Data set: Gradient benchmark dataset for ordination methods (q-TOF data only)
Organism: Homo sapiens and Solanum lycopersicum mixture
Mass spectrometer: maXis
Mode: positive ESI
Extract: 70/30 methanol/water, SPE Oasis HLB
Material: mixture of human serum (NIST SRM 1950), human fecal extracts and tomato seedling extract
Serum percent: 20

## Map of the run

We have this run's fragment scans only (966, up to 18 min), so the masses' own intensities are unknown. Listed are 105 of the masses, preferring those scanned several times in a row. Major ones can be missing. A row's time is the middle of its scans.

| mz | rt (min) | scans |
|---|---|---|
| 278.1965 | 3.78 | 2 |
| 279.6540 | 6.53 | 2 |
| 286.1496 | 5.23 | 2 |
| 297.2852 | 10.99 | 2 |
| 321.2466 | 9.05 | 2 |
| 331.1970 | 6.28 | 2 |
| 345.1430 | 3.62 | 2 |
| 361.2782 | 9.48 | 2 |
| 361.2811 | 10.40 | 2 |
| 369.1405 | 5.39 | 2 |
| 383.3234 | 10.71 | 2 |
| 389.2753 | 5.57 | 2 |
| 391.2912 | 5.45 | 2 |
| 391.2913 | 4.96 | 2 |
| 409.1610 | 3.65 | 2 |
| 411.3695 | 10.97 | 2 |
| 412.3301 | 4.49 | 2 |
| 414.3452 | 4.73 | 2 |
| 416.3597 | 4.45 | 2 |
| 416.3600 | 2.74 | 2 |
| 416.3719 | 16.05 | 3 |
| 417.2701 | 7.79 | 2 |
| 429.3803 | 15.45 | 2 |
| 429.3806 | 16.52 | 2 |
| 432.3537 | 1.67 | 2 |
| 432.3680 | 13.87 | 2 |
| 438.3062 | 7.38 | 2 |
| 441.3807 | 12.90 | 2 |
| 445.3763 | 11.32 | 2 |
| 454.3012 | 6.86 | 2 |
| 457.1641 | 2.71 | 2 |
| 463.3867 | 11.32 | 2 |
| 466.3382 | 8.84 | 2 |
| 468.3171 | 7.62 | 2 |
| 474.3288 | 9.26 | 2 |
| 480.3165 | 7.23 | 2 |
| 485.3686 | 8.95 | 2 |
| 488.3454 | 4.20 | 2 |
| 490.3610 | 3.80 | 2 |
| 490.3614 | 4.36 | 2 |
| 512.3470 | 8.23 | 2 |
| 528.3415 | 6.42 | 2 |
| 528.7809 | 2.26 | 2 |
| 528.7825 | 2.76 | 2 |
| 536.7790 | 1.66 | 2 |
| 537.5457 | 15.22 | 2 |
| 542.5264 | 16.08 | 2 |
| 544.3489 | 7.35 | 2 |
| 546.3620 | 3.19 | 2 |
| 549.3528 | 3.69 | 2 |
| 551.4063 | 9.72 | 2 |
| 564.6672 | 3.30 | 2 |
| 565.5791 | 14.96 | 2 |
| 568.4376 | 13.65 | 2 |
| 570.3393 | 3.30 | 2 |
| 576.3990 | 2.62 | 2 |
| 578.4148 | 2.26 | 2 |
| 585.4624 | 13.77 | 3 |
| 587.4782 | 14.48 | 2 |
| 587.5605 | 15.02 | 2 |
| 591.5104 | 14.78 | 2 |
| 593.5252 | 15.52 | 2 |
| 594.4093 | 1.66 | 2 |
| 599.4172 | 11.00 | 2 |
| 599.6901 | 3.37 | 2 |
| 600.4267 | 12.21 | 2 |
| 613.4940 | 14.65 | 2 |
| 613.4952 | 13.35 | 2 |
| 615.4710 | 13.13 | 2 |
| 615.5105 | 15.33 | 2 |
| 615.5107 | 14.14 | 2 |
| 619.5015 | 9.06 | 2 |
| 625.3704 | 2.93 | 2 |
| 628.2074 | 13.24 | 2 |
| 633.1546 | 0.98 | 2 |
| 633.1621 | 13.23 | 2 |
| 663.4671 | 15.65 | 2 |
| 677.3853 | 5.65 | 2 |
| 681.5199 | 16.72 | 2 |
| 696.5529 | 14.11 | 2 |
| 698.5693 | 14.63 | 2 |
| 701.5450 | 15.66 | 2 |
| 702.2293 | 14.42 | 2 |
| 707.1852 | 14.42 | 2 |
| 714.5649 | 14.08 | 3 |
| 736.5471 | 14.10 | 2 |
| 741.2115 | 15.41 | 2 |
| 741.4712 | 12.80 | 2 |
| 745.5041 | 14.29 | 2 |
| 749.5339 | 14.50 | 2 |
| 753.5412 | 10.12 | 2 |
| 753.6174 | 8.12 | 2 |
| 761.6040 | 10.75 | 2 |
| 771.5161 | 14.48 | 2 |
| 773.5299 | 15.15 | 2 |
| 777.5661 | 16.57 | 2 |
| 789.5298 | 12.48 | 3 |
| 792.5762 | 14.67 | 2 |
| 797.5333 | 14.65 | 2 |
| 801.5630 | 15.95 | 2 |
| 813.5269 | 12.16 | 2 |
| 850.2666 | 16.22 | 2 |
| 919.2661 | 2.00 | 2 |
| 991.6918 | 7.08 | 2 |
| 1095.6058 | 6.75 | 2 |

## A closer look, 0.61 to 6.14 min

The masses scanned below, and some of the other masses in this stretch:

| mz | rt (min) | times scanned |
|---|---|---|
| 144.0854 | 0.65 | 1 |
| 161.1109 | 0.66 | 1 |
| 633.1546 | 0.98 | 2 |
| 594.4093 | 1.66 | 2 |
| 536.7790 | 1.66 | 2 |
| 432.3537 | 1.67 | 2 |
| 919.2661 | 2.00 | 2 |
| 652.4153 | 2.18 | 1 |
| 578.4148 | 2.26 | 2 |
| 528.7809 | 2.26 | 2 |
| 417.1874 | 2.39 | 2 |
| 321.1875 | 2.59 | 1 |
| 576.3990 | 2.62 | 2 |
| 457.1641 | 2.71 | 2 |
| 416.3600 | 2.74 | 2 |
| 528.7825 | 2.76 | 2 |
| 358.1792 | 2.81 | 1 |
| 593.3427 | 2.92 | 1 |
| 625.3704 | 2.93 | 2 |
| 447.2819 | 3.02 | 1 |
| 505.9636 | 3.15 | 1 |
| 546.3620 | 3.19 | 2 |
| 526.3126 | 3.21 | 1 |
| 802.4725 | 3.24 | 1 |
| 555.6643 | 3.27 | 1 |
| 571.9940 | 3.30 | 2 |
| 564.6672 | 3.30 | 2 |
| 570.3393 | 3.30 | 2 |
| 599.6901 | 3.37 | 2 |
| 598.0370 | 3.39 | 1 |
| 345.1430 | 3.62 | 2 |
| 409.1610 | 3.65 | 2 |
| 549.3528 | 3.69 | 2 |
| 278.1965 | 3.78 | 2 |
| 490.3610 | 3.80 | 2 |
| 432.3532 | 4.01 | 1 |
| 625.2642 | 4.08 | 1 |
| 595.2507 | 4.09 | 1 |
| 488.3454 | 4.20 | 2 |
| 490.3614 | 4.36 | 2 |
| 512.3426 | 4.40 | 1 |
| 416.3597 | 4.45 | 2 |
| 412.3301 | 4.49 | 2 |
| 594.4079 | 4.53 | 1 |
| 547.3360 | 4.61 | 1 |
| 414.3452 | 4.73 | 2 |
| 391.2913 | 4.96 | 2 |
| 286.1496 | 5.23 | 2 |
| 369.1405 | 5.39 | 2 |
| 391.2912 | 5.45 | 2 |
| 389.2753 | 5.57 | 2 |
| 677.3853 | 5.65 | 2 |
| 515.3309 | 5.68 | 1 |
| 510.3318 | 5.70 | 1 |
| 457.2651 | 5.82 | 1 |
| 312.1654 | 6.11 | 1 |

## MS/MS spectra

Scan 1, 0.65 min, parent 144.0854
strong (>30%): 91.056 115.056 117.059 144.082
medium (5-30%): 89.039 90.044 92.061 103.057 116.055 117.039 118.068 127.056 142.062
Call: Ion formula probably C7H14NS+. A better scan would help confirm this.
Peaks: 91.056 C4H11S+ (loss of C3H3N) | 103.057 C5H11S+ (loss of C2H3N) | 115.056 C6H11S+ (loss of CH3N) | 118.068 C5H12NS+ (loss of C2H2) | 127.056 C7H11S+ (loss of NH3) | 144.082 C7H14NS+ (precursor)

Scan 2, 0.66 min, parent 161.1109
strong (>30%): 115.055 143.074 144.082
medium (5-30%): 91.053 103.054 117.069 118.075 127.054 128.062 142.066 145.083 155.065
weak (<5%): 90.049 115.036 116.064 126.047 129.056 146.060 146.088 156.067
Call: Ion formula probably C7H17N2S+. This ion alone may not settle the call. Some main peaks are unassigned, so the spectrum may be mixed.

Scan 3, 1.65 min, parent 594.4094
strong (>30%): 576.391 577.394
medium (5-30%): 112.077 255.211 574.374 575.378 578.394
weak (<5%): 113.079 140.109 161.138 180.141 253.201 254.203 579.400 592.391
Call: Ion formula probably C33H56NO8+. Class: Steroids and steroid derivatives.
Peaks: 112.077 C6H10NO+ | 255.211 C19H27+ | 576.391 C33H54NO7+ (loss of H2O)

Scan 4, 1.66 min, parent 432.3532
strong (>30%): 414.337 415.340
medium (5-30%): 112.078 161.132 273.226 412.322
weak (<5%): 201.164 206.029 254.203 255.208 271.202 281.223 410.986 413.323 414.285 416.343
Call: [M+H]+ of C27H45NO3; a weak lead is CC1CNC2C(C)C3C(CC4C5CCC6CC(O)CCC6(C)C5CCC43C)OC2(O)C1 or something close to it. Class: Steroids and steroid derivatives.
Structure candidates for C27H45NO3 [M+H]+, most likely first: CC1CNC2C(C)C3C(CC4C5CCC6CC(O)CCC6(C)C5CCC43C)OC2(O)C1, p=0.19 | CC1CNC2(CC1O)OC1CC3C4CCC5CC(O)CCC5(C)C4CCC3(C)C1C2C, p=0.06 | Peimine, CC1CCC2N(C1)CC1C3CC4C(CC(O)C5CC(O)CCC54C)C3CCC1C2(C)O, p=0.03 | other, p=0.72
Peaks: 161.132 C12H17+ | 414.337 C27H44NO2+ (loss of H2O)

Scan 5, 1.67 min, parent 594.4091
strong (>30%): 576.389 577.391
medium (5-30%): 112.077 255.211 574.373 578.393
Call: Ion formula probably C33H56NO8+. Class: Steroids and steroid derivatives.
Peaks: 112.077 C6H10NO+ | 255.211 C19H27+ | 576.389 C33H54NO7+ (loss of H2O)

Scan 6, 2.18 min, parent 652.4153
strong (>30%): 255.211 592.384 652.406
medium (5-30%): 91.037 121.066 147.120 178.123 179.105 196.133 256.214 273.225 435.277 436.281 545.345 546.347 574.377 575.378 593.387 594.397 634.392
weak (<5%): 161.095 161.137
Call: C35H58NO10+; most likely C35H57NO10 as [M+H]+. No structure assigned.
Structure candidates for C35H57NO10 [M+H]+, most likely first: CC(=O)OC1CC(CO)CNC12OC1CC3C4CCC5CC(OC6OC(CO)C(O)C(O)C6O)CCC5(C)C4CCC3(C)C1C2C (in silico), p=0.21 | other, p=0.79
Peaks: 121.066 C8H9O+ | 161.095 C11H13O+ | 178.123 C11H16NO+ | 179.105 C11H15O2+ | 196.133 C11H18NO2+ | 255.211 C19H27+ | 435.277 C25H39O6+ | 545.345 C32H49O7+ (loss of C3H9NO3) | 574.377 C33H52NO7+ (loss of C2H6O3) | 592.384 C33H54NO8+ (loss of C2H4O2) | 594.397 C33H56NO8+ (loss of C2H2O2) | 634.392 C35H56NO9+ (loss of H2O) | 652.406 C35H58NO10+ (precursor)

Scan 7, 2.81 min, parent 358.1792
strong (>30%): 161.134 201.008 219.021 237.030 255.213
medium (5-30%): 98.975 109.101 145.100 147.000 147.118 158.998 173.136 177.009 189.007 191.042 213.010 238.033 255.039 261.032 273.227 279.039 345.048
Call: Probably not a sample metabolite as such: calcium adduct ion, CaC10H30N4O7+.

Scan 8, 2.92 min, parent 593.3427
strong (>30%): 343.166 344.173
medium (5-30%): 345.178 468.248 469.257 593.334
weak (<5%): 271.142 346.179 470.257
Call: C33H45N4O6+; most likely C33H44N4O6 as [M+H]+. No structure assigned. Class: Tetrapyrroles and derivatives.
Structure candidates for C33H44N4O6 [M+H]+, most likely first: CCC1=C(C)C(Cc2[nH]c(C=C3N=C(CC4NC(=O)C(C)C4CC)C(C)=C3CCC(=O)O)c(CCC(=O)O)c2C)NC1=O (in silico), p=0.16 | other, p=0.84
Peaks: 344.173 C22H22N3O+ | 469.257 C28H37O6+ (loss of C5H8N4) | 470.257 C27H36NO6+ (loss of C6H9N3) | 593.334 C33H45N4O6+ (precursor)

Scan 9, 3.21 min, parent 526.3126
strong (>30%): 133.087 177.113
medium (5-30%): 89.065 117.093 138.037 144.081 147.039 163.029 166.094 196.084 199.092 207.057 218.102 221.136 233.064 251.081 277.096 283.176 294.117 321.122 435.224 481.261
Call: C29H45NNaO6+; most likely C29H45NO6 as [M+Na]+. No structure assigned. Class: Steroids and steroid derivatives. This ion alone may not settle the call.
Peaks: 144.081 C10H10N+ | 199.092 C8H16NaO4+ | 481.261 C27H38NaO6+ (loss of C2H7N)

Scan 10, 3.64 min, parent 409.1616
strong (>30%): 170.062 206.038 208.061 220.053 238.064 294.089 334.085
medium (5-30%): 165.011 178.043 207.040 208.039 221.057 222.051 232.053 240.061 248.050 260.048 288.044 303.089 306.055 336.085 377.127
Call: Reads as metal adduct ion.

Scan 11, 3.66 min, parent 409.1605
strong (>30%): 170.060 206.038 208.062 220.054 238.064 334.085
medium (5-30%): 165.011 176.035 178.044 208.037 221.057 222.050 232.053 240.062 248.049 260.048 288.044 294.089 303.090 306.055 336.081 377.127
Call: Reads as metal adduct ion.

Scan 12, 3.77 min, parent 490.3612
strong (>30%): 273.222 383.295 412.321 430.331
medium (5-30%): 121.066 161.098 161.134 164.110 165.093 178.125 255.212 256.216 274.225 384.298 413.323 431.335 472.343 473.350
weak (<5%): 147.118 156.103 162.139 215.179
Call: Ion formula probably C30H49O5+. The selected precursor is its M+1 isotope peak.

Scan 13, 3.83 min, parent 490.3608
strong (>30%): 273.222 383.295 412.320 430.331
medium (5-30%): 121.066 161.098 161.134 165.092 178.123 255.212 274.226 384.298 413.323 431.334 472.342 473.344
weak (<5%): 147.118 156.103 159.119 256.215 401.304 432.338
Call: Ion formula probably C30H49O5+. The selected precursor is its M+1 isotope peak.

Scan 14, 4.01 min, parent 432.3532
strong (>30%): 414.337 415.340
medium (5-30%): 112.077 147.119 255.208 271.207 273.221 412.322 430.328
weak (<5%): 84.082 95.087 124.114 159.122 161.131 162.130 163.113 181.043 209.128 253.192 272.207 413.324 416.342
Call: [M+H]+ of C27H45NO3; a weak lead is CC1CNC2C(C)C3C(CC4C5CCC6CC(O)CCC6(C)C5CCC43C)OC2(O)C1 or something close to it. Class: Steroids and steroid derivatives.
Structure candidates for C27H45NO3 [M+H]+, most likely first: CC1CNC2C(C)C3C(CC4C5CCC6CC(O)CCC6(C)C5CCC43C)OC2(O)C1, p=0.23 | CC1CNC2(CC1O)OC1CC3C4CCC5CC(O)CCC5(C)C4CCC3(C)C1C2C, p=0.06 | Peimine, CC1CCC2N(C1)CC1C3CC4C(CC(O)C5CC(O)CCC54C)C3CCC1C2(C)O, p=0.03 | other, p=0.68
Peaks: 112.077 C6H10NO+ | 124.114 C8H14N+ | 161.131 C12H17+ | 255.208 C19H27+ (loss of C8H19NO3) | 271.207 C19H27O+ (loss of C8H19NO2) | 273.221 C19H29O+ (loss of C8H17NO2) | 414.337 C27H44NO2+ (loss of H2O)

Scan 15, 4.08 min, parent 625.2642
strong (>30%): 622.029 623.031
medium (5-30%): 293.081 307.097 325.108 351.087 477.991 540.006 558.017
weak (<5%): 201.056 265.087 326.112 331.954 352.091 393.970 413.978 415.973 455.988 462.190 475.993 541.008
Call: The ion is C36H37N2O8+. Some main peaks are unassigned, so the spectrum may be mixed.

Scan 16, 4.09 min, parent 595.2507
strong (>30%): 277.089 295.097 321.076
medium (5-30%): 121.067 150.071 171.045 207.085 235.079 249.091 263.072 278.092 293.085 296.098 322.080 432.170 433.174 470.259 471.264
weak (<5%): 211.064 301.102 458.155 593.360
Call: [M+H]+ of C35H34N2O7; best candidate, uncertain: COc1cc(C2Oc3ccc(C=CC(=O)NCCc4ccc(O)cc4)cc3C2C(=O)NCCc2ccc(O)cc2)ccc1O. A better scan would help confirm this.
Structure candidates for C35H34N2O7 [M+H]+, most likely first: COc1cc(C2Oc3ccc(C=CC(=O)NCCc4ccc(O)cc4)cc3C2C(=O)NCCc2ccc(O)cc2)ccc1O, p=0.52 | COc1cc(C=CC(=O)NCCc2ccc(O)cc2)cc2c1OC(c1ccc(O)cc1)C2C(=O)NCCc1ccc(O)cc1 (in silico), p=0.03 | other, p=0.45
Peaks: 171.045 C11H7O2+ | 207.085 C8H15O6+ | 235.079 C9H15O7+ | 249.091 C17H13O2+ | 263.072 C17H11O3+ | 295.097 C18H15O4+ | 321.076 C19H13O5+ | 458.155 C27H24NO6+ (loss of C8H11NO)

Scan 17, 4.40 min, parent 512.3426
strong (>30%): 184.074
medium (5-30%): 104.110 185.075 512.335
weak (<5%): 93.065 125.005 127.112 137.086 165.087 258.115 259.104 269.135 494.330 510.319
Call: Tentatively the lipid LPC 16:0;O (C24H50NO8P, [M+H]+).

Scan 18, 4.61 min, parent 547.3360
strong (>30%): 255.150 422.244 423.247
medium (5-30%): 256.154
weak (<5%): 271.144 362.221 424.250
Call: C32H43N4O4+; most likely C32H42N4O4 as [M+H]+. No structure assigned. Class: Tetrapyrroles and derivatives.
Peaks: 255.150 C16H19N2O+

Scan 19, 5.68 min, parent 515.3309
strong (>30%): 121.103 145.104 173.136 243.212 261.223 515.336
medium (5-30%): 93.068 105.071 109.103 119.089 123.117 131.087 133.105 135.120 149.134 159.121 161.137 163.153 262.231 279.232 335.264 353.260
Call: Ion formula probably C29H48NaO6+. A better scan would help confirm this.
Peaks: 105.071 C8H9+ | 121.103 C9H13+ | 123.117 C9H15+ | 131.087 C10H11+ | 149.134 C11H17+ | 243.212 C18H27+ | 261.223 C18H29O+ | 515.336 C29H48NaO6+ (precursor)

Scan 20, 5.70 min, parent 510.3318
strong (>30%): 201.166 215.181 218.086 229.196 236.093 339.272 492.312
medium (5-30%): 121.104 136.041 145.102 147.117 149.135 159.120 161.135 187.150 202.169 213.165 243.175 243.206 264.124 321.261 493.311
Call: Ion formula probably C28H48NO5S+. Class: Steroids and steroid derivatives.
Peaks: 145.102 C11H13+ | 147.117 C11H15+ | 159.120 C9H19S+ | 161.135 C9H21S+ | 201.166 C12H25S+ | 218.086 C9H16NO3S+ | 492.312 C28H46NO4S+ (loss of H2O)

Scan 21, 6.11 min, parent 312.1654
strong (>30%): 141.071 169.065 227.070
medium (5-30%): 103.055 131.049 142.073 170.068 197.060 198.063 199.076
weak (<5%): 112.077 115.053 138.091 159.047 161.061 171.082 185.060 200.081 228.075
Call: Ion formula probably C16H26NO3S+.
Peaks: 103.055 C8H7+ | 112.077 C6H10NO+ | 131.049 C9H7O+ | 141.071 C11H9+ | 169.065 C12H9O+

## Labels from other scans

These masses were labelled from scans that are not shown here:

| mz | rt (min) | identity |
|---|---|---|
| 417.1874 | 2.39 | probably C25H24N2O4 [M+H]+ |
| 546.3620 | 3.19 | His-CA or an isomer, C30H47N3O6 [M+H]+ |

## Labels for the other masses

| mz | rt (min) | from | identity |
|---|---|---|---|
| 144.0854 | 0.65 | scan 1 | tentatively C7H14NS+ |
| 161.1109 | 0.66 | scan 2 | tentatively C7H17N2S+ (the spectrum may be mixed) |
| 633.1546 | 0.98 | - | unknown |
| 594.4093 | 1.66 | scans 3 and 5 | tentatively C33H56NO8+ |
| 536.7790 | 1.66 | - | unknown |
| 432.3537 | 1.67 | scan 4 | tentatively CC1CNC2C(C)C3C(CC4C5CCC6CC(O)CCC6(C)C5CCC43C)OC2(O)C1 or an isomer, C27H45NO3 [M+H]+ |
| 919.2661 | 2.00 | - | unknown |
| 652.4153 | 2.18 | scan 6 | probably C35H57NO10 [M+H]+ |
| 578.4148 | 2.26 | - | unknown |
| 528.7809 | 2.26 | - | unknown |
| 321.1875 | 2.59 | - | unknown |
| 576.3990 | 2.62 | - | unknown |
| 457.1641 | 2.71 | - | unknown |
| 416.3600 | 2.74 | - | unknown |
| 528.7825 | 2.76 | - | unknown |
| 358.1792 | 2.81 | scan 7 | probably a calcium adduct ion |
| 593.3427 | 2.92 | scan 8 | probably C33H44N4O6 [M+H]+ |
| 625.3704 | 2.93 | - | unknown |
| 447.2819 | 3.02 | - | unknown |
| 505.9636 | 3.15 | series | probably an ethoxylated polymer, in a series 44.026 Da apart in neutral mass |
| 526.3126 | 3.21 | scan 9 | probably C29H45NO6 [M+Na]+, in a PEG-type series, so probably a contaminant |
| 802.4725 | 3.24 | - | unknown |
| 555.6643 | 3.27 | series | probably an ethoxylated polymer, in a series 44.026 Da apart in neutral mass |
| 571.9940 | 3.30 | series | probably an ethoxylated polymer, in a series 44.026 Da apart in neutral mass |
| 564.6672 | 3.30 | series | probably an ethoxylated polymer, in a series 44.026 Da apart in neutral mass |
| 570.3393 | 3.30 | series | probably an ethoxylated polymer, in a series 44.026 Da apart in neutral mass |
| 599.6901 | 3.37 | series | probably an ethoxylated polymer, in a series 44.026 Da apart in neutral mass |
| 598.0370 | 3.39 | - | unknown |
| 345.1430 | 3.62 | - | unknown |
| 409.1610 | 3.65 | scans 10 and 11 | probably a metal adduct ion |
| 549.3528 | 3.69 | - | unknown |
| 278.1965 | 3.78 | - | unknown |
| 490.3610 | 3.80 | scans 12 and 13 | perhaps an isotope peak of C30H49O5+ |
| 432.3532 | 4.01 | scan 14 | tentatively CC1CNC2C(C)C3C(CC4C5CCC6CC(O)CCC6(C)C5CCC43C)OC2(O)C1 or an isomer, C27H45NO3 [M+H]+ |
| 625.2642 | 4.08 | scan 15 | probably C36H37N2O8+ (the spectrum may be mixed) |
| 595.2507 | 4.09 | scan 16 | tentatively COc1cc(C2Oc3ccc(C=CC(=O)NCCc4ccc(O)cc4)cc3C2C(=O)NCCc2ccc(O)cc2)ccc1O, C35H34N2O7 [M+H]+ |
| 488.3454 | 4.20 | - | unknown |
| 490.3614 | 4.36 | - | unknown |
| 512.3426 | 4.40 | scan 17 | tentatively LPC 16:0;O, C24H50NO8P [M+H]+ |
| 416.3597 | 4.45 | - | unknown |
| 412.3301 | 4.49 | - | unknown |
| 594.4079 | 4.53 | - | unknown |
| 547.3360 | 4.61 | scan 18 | probably C32H42N4O4 [M+H]+ |
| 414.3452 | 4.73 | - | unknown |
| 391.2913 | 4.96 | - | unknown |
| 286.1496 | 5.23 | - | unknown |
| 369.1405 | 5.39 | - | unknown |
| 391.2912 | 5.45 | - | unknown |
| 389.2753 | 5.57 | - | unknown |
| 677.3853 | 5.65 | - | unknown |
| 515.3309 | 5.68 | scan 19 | tentatively C29H48NaO6+ |
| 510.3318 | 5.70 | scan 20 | tentatively C28H48NO5S+ |
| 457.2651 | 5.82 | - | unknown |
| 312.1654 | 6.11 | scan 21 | tentatively C16H26NO3S+ |